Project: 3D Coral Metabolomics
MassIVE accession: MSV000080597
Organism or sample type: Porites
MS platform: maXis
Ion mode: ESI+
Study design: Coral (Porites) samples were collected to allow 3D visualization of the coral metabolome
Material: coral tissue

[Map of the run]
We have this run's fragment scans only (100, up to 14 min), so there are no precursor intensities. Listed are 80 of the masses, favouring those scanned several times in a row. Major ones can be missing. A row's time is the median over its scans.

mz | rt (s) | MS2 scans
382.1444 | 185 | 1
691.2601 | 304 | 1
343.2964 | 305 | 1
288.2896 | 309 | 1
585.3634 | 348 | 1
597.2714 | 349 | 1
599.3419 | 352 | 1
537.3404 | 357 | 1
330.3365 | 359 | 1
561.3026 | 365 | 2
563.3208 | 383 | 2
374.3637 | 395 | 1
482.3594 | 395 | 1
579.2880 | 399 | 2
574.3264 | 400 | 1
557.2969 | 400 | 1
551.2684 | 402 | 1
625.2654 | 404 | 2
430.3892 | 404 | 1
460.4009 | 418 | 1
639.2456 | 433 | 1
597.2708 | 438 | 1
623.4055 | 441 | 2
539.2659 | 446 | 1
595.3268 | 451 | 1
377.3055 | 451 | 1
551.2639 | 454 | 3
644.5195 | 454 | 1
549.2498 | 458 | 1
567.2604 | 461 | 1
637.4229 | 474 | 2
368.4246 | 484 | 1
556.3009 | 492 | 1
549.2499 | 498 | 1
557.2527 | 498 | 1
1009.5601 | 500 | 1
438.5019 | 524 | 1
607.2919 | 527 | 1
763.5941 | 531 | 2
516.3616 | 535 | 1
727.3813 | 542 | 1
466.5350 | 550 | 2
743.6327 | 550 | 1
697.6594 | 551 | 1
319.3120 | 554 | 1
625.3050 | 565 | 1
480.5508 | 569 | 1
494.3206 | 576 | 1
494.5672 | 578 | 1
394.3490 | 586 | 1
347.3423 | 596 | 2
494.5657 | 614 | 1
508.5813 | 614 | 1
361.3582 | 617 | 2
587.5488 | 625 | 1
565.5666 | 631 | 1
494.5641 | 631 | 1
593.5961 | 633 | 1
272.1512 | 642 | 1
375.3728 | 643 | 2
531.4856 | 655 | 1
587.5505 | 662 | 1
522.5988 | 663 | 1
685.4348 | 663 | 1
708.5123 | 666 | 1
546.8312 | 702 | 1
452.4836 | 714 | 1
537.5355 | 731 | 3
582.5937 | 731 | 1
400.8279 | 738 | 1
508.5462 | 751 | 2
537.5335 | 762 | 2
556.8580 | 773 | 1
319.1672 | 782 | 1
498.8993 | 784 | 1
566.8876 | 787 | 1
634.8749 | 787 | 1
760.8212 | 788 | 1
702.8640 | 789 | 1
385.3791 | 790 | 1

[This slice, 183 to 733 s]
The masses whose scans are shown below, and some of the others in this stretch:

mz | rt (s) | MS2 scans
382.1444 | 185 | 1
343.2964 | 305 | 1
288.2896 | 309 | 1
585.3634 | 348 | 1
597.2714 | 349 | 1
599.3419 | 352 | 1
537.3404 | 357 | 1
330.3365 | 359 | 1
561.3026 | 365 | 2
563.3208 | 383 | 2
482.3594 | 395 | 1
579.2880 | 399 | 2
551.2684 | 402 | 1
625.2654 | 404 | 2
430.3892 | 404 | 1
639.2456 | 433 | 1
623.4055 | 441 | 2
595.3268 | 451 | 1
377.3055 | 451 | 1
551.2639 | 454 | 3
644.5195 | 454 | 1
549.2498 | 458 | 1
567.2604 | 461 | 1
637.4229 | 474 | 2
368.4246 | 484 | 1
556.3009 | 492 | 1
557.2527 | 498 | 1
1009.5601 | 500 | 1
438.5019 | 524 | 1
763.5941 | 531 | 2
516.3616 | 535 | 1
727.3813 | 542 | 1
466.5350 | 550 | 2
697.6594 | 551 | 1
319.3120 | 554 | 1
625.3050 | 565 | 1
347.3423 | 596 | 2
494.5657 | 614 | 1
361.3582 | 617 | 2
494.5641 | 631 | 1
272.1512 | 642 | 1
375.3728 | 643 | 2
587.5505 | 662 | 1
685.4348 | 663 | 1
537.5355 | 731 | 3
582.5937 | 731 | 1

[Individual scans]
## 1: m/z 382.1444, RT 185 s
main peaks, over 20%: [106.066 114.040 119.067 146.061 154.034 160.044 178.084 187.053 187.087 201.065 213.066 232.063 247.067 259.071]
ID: Small ions: 106.066 C7H8N+.

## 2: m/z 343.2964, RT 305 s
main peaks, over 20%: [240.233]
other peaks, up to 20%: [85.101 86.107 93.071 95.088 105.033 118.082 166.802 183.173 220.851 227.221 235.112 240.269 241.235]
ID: Composition C19H39N2O3+; not identified further. (p = 0.97). Likely class: Carboxylic acids and derivatives.
Assigned peaks: m/z 85.101 C6H13+; m/z 93.071 C7H9+; m/z 105.033 C7H5O+; m/z 183.173 C12H23O+; m/z 240.233 C15H30NO+; m/z 240.269 C16H34N+

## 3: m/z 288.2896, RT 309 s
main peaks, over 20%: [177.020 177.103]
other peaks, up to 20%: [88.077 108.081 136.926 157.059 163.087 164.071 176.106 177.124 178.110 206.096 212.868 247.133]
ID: Ion formula probably C17H38NO2+. Much of the strong signal is not assigned to this ion.

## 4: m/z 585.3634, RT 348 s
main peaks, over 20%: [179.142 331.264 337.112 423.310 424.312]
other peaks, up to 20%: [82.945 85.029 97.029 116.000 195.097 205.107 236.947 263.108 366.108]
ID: Mass differences fit C6H10O5 to 423.310. Small ions: 85.029 C4H5O2+.

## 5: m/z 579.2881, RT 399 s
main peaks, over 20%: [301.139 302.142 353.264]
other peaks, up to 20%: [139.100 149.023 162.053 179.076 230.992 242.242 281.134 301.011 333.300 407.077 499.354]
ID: Ion formula probably C32H44NaO8+. A better scan would help confirm this. (p = 0.68).
Assigned peaks: m/z 149.023 C8H5O3+; m/z 301.139 C16H22NaO4+

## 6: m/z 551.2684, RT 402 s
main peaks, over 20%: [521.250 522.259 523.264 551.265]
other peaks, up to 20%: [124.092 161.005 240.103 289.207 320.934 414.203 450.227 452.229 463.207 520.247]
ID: No annotation.

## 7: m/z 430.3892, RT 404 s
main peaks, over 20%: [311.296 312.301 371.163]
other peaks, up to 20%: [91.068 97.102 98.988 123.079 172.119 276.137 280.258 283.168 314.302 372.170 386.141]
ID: Ion formula probably C25H52NO4+.

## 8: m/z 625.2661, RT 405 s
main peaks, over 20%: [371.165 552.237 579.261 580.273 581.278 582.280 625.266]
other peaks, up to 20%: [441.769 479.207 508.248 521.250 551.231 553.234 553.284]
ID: Ion C35H37N4O7+, likely [M+H]+ of C35H36N4O7; structure open. (p = 0.92). Likely class: Tetrapyrroles and derivatives.
Assigned peaks: m/z 371.165 C25H23O3+; m/z 551.231 C32H31N4O5+ loss of C3H6O2; m/z 552.237 C34H34NO6+ loss of CH3N3O; m/z 553.234 C33H33N2O6+ loss of C2H4N2O; m/z 553.284 C33H37N4O4+ loss of C2O3; m/z 579.261 C34H35N4O5+ loss of CH2O2; m/z 581.278 C34H37N4O5+ loss of CO2; m/z 625.266 C35H37N4O7+ precursor

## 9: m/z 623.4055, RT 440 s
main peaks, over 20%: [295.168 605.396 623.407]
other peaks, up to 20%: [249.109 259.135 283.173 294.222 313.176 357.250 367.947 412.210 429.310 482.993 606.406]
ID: Mass differences fit H2O to 605.396.

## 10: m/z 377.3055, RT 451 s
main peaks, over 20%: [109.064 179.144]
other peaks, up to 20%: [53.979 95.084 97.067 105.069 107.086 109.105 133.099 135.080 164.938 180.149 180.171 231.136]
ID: Composition C24H41O3+; not identified further. (p = 0.98).
Assigned peaks: m/z 105.069 C8H9+; m/z 107.086 C8H11+; m/z 109.064 C7H9O+; m/z 135.080 C9H11O+; m/z 179.144 C12H19O+

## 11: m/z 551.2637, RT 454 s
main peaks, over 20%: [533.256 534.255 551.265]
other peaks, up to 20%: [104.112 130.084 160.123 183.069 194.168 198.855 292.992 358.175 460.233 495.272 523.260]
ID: Mass differences fit H2O to 533.256.

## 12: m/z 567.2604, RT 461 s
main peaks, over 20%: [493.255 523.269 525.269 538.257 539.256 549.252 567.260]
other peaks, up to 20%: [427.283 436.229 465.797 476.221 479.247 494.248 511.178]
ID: Mass differences fit H2O to 549.252, CO2 to 523.269.

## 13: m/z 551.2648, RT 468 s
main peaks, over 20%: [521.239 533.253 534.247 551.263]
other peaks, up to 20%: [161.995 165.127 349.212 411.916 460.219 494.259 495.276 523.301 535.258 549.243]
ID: Mass differences fit H2O to 533.253.

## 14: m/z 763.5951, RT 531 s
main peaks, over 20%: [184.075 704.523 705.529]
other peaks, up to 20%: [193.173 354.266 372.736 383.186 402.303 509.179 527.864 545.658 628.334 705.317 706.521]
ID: A weak lead: PC 33:1, C41H80NO8P, [M+NH4]+. (p = 0.63).
Assigned peaks: m/z 704.523 C38H75NO8P+ loss of C3H9N

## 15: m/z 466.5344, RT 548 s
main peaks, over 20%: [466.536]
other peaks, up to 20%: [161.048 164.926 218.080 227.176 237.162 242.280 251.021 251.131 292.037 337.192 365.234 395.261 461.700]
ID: Ion formula probably C32H68N+. Much of the strong signal is not assigned to this ion.

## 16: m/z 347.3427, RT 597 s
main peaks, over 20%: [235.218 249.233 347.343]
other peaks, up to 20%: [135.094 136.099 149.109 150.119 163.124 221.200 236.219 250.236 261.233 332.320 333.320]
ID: Ion formula probably C23H43N2+. (p = 0.71).
Assigned peaks: m/z 163.124 C10H15N2+; m/z 221.200 C14H25N2+; m/z 235.218 C15H27N2+; m/z 249.233 C16H29N2+ loss of C7H14; m/z 261.233 C17H29N2+ loss of C6H14; m/z 347.343 C23H43N2+ precursor

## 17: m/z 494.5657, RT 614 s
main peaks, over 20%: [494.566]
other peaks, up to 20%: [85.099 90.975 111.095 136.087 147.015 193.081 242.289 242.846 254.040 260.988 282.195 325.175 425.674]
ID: Ion formula probably C34H72N+.

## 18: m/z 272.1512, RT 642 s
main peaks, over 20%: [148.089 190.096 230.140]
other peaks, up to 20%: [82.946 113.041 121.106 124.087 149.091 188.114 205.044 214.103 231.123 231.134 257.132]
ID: Mass differences fit C2H2O to 230.140.

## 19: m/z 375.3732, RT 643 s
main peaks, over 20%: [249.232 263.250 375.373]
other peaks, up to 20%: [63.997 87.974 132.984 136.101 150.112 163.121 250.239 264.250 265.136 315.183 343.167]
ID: Ion formula probably C25H47N2+.

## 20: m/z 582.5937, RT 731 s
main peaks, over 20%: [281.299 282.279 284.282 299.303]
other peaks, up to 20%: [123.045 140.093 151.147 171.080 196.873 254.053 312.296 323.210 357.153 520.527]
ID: Small ions: 123.045 C7H7O2+.

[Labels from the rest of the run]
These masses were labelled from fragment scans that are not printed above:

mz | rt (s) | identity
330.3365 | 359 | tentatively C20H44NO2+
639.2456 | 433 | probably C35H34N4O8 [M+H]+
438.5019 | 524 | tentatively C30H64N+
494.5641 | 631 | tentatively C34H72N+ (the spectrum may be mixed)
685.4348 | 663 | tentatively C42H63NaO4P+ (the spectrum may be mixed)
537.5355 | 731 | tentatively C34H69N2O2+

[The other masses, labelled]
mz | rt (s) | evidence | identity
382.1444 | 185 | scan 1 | unknown
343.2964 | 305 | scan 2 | C19H39N2O3+
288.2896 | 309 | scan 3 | tentatively C17H38NO2+ (the spectrum may be mixed)
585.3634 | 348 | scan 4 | unknown
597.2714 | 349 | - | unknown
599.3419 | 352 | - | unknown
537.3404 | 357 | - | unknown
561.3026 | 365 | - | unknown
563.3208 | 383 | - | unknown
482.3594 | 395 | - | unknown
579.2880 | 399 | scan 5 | tentatively C32H44NaO8+
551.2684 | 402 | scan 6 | unknown
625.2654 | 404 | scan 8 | probably C35H36N4O7 [M+H]+
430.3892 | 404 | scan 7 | tentatively C25H52NO4+
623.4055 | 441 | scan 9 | unknown
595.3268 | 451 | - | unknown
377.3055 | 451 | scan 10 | C24H41O3+
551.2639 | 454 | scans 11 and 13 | unknown
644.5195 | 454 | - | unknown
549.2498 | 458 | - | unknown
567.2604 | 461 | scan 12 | unknown
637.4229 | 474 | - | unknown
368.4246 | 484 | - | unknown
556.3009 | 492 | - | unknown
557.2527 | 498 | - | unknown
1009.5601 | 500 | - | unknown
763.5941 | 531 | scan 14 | tentatively PC 33:1, C41H80NO8P [M+NH4]+
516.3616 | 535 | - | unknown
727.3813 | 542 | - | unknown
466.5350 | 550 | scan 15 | tentatively C32H68N+ (the spectrum may be mixed)
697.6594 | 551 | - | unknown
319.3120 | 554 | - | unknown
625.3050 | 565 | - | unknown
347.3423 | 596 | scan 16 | tentatively C23H43N2+
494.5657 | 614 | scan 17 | tentatively C34H72N+
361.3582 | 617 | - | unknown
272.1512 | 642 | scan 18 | unknown
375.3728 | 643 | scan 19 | tentatively C25H47N2+
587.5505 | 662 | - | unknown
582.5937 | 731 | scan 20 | unknown